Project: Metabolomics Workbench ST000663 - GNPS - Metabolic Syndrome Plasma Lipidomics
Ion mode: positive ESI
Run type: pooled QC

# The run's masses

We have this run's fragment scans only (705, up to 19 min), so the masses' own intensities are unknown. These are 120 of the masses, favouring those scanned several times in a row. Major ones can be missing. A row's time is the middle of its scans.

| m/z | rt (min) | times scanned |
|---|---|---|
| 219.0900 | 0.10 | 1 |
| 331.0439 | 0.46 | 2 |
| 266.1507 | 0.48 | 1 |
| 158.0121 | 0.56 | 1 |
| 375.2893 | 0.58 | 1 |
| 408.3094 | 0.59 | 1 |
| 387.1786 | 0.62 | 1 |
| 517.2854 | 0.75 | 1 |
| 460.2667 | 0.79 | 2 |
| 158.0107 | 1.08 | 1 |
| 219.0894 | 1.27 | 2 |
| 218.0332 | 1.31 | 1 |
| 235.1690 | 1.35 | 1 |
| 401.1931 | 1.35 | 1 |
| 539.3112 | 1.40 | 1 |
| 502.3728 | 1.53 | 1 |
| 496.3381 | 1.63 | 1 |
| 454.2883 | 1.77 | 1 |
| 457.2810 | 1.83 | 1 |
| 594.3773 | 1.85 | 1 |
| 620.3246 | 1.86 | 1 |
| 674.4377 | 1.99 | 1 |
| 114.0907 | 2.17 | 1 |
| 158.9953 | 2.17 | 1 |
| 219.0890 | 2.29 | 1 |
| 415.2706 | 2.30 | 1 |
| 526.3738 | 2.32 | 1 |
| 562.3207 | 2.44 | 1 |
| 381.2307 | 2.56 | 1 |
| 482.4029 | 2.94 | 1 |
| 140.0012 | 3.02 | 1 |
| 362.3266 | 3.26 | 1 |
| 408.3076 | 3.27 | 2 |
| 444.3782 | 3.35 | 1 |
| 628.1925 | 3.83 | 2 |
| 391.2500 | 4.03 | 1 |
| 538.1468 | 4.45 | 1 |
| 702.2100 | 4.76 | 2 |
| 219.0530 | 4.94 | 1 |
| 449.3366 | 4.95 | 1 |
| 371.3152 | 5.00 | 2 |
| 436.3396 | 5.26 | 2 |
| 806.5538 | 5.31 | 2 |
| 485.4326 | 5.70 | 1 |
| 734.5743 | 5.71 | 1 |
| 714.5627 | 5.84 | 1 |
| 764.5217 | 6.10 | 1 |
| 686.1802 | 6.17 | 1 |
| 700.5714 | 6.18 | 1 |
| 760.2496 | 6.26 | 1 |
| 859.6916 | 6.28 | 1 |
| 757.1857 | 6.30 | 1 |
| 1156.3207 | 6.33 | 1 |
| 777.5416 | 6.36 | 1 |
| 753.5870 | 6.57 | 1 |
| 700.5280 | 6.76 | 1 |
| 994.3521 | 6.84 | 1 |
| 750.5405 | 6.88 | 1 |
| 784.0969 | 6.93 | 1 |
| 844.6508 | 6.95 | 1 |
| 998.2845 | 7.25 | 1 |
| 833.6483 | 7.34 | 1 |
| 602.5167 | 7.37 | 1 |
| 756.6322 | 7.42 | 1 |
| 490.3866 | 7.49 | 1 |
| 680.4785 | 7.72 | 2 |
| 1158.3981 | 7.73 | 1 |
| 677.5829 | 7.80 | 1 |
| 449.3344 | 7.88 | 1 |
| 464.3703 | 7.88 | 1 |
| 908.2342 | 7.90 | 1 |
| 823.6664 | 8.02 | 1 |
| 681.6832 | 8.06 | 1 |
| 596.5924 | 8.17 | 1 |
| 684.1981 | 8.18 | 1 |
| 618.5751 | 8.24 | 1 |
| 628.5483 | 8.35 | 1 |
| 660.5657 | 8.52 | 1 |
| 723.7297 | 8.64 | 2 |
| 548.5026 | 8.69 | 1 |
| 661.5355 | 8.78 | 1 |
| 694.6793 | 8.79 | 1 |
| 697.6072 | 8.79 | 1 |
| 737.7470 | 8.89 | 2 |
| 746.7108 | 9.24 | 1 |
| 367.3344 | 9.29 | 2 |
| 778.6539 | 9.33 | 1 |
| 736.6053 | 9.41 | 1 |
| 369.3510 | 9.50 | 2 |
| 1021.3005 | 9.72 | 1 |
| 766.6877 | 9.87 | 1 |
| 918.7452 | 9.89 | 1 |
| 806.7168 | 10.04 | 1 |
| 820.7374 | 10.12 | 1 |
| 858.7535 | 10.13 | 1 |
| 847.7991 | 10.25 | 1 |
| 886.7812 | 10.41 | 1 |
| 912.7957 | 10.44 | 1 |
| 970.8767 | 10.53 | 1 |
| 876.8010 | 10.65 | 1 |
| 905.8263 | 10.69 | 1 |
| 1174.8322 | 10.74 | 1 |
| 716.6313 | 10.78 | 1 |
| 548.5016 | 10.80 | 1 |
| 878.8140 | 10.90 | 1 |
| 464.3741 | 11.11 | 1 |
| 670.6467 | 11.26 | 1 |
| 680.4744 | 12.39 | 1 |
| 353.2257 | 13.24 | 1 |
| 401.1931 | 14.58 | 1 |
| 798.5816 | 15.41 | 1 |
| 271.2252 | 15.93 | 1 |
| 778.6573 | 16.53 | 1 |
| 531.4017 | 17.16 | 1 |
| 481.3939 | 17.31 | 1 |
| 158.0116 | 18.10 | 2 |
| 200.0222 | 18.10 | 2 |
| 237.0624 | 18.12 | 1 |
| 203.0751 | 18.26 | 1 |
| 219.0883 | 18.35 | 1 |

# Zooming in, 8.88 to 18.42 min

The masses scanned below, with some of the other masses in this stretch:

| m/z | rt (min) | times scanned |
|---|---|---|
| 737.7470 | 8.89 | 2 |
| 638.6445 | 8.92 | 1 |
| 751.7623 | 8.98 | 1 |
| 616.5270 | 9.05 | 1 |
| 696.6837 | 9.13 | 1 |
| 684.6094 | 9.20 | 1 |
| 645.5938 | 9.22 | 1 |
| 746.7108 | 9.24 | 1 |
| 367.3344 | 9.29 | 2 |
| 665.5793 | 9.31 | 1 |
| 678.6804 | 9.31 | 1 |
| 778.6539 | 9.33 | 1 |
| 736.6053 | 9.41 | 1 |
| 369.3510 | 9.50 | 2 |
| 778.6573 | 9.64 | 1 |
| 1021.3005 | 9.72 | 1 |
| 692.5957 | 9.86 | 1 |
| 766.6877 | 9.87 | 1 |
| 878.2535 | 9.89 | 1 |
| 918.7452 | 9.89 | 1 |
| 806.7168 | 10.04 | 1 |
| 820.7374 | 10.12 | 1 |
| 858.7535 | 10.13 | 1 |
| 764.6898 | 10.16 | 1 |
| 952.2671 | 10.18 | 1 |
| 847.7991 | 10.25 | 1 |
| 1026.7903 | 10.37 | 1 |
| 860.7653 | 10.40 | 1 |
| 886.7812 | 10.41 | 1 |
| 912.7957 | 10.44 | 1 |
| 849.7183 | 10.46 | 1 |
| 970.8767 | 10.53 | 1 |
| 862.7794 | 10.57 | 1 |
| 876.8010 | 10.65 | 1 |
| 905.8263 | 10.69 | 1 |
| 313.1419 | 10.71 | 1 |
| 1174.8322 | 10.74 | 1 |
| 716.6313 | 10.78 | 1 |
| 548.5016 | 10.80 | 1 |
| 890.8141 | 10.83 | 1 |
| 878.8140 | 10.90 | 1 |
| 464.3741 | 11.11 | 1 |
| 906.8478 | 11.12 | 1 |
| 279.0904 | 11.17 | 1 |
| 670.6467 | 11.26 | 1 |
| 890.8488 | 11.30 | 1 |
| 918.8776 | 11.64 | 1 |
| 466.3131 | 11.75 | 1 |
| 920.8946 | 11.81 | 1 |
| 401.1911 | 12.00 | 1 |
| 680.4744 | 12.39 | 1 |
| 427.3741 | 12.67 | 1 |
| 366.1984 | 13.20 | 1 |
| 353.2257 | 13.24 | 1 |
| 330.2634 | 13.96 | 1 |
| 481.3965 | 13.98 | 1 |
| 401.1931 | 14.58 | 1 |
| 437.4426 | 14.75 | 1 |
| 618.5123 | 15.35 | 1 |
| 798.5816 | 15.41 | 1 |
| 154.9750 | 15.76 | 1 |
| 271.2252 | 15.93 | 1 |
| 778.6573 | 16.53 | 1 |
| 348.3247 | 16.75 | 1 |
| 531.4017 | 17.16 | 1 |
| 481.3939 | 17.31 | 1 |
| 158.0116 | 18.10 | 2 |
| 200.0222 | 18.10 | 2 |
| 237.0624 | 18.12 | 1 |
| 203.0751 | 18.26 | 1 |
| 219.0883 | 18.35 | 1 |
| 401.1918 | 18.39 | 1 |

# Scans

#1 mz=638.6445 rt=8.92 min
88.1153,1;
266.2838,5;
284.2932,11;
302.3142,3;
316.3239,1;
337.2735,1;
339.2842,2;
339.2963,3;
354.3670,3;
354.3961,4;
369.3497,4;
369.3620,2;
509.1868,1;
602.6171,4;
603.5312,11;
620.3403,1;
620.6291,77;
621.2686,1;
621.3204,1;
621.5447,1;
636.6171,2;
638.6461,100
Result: Composition C41H84NO3+; not identified further. A better scan would help confirm this.

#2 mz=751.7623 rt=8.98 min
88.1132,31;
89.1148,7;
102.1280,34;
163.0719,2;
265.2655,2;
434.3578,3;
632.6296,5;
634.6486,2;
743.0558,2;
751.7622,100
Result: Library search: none. Tentative formulas, best first: C48H99N2O3+, score 0.28. Fragments with one fitting formula: 102.1280 C6H16N+, 88.1132 C5H14N+.

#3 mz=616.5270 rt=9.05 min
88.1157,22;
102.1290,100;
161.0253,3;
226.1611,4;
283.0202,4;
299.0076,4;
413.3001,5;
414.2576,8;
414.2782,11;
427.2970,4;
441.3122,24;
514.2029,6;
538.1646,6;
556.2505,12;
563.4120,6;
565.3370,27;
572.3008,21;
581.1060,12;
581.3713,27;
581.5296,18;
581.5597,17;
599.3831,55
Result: Tentative composition C39H70NO4+.

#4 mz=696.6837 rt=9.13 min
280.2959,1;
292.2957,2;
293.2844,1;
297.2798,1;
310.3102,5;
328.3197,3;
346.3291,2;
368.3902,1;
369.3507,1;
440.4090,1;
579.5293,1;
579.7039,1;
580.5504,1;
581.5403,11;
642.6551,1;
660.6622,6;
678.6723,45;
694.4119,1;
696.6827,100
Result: A weak lead: Cer 44:0;O3, C44H89NO4, [M+H]+.
Assigned peaks:
  310.3102 C20H40NO+
  328.3197 C20H42NO2+
  346.3291 C20H44NO3+
  660.6622 C44H86NO2+ loss of 2 H2O
  678.6723 C44H88NO3+ loss of H2O
  696.6827 precursor

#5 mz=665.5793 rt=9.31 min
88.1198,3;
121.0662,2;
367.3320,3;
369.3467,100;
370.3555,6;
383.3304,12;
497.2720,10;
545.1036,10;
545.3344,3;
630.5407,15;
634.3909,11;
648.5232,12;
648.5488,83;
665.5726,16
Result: Tentative composition C45H77O3+. A better scan would help confirm this.

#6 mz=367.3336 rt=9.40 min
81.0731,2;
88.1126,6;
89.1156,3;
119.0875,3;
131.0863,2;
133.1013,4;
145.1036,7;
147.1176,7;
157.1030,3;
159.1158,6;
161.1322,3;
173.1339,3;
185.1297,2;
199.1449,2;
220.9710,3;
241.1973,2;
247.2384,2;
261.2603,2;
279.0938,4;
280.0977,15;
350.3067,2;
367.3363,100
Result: Composition C27H43+; not identified further. A better scan would help confirm this.

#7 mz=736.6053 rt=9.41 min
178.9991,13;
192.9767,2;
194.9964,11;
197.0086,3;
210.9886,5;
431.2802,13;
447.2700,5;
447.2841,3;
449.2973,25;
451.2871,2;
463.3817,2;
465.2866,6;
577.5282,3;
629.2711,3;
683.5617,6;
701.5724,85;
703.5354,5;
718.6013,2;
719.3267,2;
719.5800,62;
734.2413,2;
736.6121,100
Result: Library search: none. No formula scored well. Neutral losses: NH3 to 719.5800, H2O + NH3 to 701.5724.

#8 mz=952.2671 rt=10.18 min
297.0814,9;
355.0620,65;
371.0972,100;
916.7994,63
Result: Reads as siloxane background ion. A better scan would help confirm this.

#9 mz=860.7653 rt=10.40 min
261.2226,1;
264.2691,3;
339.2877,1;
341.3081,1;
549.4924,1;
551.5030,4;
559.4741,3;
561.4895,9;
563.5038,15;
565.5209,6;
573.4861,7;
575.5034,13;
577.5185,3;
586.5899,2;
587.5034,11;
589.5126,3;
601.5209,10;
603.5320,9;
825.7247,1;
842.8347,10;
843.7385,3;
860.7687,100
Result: Tentative composition C54H102NO6+. Likely class: Glycerolipids. A better scan would help confirm this.
Assigned peaks:
  261.2226 C18H29O+
  264.2691 C18H34N+
  339.2877 C21H39O3+
  551.5030 C35H67O4+
  559.4741 C36H63O4+
  561.4895 C36H65O4+
  563.5038 C36H67O4+
  565.5209 C36H69O4+
  573.4861 C37H65O4+
  575.5034 C37H67O4+
  577.5185 C37H69O4+
  586.5899 C40H76NO+
  587.5034 C38H67O4+
  601.5209 C39H69O4+
  603.5320 C39H71O4+
  843.7385 C54H99O6+ loss of NH3
  860.7687 precursor

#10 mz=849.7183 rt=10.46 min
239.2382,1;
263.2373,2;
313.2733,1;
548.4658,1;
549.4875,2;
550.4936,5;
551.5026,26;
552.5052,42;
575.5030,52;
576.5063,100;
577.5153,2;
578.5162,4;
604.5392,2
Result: Tentative composition C52H97O8+.

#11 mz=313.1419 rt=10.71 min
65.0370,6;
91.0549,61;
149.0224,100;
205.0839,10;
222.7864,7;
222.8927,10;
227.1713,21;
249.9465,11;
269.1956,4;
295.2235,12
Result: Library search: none. Tentative formulas, best first: C19H21O4+, score 0.71. If right, neutral C19H20O4, [M+H]+. Under C19H21O4+: peaks explained: 149.0224 C8H5O3+, 91.0549 C7H7+.

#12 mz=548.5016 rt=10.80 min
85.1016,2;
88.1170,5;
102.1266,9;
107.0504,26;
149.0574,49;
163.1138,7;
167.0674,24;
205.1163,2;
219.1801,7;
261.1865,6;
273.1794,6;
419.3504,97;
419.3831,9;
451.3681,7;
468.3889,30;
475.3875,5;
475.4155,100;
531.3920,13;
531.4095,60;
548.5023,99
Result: Composition C35H66NO3+; not identified further. A better scan would help confirm this.

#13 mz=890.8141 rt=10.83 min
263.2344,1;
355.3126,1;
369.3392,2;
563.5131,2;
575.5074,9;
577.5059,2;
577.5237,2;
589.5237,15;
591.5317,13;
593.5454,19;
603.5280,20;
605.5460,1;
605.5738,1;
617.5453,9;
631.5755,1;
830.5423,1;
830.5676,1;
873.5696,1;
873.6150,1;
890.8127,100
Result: Composition C56H108NO6+; not identified further. A better scan would help confirm this.

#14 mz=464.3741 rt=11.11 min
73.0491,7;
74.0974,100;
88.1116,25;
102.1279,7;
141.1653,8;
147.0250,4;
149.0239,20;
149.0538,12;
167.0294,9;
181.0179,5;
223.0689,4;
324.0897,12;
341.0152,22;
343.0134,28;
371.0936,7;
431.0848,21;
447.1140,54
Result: Tentative composition C28H50NO4+. A better scan would help confirm this.

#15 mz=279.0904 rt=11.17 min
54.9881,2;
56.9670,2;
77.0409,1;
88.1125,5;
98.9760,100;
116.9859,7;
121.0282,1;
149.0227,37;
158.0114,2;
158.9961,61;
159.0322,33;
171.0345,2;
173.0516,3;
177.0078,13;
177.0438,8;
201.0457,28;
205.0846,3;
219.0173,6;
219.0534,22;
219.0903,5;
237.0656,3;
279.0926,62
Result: Reads as metal adduct ion.

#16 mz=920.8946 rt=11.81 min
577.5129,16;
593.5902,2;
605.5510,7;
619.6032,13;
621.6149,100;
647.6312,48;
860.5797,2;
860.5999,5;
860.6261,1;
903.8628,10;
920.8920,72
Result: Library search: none. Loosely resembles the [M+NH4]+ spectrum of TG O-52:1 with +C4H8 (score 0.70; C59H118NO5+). No formula scored well.

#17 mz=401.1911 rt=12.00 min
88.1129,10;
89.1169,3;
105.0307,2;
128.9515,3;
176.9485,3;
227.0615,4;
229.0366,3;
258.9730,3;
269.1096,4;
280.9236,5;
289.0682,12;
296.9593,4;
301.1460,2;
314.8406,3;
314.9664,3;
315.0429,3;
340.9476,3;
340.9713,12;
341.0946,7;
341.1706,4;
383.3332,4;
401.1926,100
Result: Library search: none. No formula scored well. Neutral losses: C2H4O2 to 341.1706. Fragments with one fitting formula: 88.1129 C5H14N+.

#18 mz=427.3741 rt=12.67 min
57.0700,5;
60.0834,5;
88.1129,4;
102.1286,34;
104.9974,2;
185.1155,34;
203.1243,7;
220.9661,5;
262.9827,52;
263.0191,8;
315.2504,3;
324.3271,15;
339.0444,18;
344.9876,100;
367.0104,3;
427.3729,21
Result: Tentative composition C26H51O4+. The call may need more than this one scan.

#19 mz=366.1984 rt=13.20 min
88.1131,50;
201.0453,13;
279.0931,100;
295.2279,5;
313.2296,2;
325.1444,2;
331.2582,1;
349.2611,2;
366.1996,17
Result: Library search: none. Tentative formulas, best first: C22H28N3S+, score 0.66. If right, neutral C22H27N3S, [M+H]+. Under C22H28N3S+: fragment formulas: 279.0931 C17H15N2S+, 88.1131 C5H14N+.

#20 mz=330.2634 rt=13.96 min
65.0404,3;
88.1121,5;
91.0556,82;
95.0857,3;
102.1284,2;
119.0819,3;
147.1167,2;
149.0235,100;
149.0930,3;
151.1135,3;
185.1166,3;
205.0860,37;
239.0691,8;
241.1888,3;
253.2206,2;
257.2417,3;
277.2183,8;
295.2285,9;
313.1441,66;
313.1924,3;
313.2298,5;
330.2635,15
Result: Tentative composition C18H36NO4+. The call may need more than this one scan.

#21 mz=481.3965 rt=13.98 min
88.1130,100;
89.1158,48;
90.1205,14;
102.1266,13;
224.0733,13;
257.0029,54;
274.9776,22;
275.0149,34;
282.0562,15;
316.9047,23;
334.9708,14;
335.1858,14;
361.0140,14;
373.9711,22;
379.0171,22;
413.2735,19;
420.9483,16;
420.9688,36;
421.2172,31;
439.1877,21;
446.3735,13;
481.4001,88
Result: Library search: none. No formula scored well. Fragments with one fitting formula: 102.1266 C6H16N+, 88.1130 C5H14N+.

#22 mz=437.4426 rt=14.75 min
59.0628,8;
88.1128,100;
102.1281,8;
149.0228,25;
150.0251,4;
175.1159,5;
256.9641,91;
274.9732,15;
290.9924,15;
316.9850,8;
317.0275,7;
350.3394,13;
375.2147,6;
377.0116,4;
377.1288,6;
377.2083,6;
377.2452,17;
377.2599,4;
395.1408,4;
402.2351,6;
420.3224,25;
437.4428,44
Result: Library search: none. No formula scored well. Fragments with one fitting formula: 102.1281 C6H16N+, 88.1128 C5H14N+.

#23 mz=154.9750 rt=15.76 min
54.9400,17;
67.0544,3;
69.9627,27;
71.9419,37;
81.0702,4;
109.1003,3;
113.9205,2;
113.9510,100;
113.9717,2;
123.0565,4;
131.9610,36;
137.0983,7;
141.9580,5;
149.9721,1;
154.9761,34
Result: Reads as inorganic or metal-containing ion.

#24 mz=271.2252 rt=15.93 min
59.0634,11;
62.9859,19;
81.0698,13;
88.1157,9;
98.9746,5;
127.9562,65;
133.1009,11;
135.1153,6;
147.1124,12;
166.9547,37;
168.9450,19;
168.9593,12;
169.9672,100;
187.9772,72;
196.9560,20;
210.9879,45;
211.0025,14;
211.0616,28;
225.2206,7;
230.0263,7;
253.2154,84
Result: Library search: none. No formula scored well. Neutral losses: H2O to 253.2154. Fragments with one fitting formula: 81.0698 C6H9+.

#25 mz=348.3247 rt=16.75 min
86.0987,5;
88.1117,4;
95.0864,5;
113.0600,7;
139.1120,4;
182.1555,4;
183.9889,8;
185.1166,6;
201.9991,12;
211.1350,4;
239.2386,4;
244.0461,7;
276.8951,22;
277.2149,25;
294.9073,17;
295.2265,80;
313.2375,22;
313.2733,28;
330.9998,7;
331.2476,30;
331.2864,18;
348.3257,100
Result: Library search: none. No formula scored well. Fragments with one fitting formula: 95.0864 C7H11+, 88.1117 C5H14N+.

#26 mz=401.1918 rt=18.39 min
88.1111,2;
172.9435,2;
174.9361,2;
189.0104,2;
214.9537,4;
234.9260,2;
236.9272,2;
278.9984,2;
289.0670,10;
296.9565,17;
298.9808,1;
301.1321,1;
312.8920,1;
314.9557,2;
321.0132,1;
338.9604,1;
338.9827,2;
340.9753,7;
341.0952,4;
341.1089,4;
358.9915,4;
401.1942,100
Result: Tentative composition C21H30NaO6+.

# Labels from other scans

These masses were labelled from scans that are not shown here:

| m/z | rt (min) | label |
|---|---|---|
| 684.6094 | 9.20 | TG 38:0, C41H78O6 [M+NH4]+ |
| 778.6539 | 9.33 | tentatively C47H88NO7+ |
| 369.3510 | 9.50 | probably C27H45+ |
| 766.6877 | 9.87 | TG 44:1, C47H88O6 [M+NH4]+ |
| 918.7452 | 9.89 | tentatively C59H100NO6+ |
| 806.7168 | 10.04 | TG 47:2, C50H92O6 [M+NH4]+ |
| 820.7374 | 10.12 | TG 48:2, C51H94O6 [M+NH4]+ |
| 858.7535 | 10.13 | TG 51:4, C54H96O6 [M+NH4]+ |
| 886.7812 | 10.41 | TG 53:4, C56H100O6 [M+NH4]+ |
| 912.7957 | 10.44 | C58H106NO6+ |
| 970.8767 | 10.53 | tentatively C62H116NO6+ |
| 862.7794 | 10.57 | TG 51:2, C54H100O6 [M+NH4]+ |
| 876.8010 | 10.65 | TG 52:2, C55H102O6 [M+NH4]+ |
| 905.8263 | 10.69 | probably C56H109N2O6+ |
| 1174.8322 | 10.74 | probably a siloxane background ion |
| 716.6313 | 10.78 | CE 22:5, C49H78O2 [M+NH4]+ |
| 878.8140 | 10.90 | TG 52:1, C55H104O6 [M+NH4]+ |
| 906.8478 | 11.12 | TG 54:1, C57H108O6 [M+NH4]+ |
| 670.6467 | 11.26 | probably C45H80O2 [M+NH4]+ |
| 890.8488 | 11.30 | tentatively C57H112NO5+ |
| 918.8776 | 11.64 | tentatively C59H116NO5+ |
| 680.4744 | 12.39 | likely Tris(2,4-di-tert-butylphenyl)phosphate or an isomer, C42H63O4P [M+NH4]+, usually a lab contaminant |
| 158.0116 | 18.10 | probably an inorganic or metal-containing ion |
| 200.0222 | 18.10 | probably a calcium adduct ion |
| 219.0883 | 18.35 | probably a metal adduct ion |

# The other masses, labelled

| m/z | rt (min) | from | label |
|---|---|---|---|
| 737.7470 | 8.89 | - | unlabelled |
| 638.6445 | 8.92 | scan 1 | probably C41H84NO3+ |
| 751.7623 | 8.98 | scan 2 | unlabelled |
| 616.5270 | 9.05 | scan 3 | tentatively C39H70NO4+ |
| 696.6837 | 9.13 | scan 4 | tentatively Cer 44:0;O3, C44H89NO4 [M+H]+ |
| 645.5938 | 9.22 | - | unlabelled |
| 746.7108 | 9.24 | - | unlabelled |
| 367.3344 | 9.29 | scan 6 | probably C27H43+ |
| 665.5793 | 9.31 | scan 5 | tentatively C45H77O3+ |
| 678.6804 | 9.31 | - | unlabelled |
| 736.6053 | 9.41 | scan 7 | unlabelled |
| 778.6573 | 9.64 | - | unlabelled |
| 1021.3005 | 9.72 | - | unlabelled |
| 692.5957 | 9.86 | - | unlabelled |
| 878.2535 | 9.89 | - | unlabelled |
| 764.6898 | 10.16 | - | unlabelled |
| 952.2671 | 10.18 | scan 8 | probably a siloxane background ion |
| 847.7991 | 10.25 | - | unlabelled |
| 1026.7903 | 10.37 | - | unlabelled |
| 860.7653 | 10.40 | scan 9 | tentatively C54H102NO6+ |
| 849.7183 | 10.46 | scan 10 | tentatively C52H97O8+ |
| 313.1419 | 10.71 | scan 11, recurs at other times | unlabelled (perhaps background, or a peak's tail) |
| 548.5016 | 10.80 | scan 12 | probably C35H66NO3+ |
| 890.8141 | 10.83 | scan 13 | probably C56H108NO6+ |
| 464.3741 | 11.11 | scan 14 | tentatively C28H50NO4+ |
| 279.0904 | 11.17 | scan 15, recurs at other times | probably a metal adduct ion (perhaps background, or a peak's tail) |
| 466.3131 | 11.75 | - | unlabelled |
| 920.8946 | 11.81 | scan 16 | unlabelled |
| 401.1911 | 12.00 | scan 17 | unlabelled |
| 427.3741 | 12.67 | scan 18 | tentatively C26H51O4+ |
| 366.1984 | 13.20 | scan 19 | unlabelled |
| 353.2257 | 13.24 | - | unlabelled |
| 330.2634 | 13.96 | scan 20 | tentatively C18H36NO4+ |
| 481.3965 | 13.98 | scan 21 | unlabelled |
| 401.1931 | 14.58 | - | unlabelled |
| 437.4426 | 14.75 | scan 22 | unlabelled |
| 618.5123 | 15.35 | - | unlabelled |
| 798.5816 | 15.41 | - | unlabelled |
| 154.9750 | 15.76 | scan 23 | probably an inorganic or metal-containing ion |
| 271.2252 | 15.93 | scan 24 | unlabelled |
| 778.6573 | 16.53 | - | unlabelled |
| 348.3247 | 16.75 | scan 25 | unlabelled |
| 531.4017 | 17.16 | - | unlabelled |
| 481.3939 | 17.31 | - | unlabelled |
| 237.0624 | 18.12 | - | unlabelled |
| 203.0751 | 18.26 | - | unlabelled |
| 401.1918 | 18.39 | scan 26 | tentatively C21H30NaO6+ |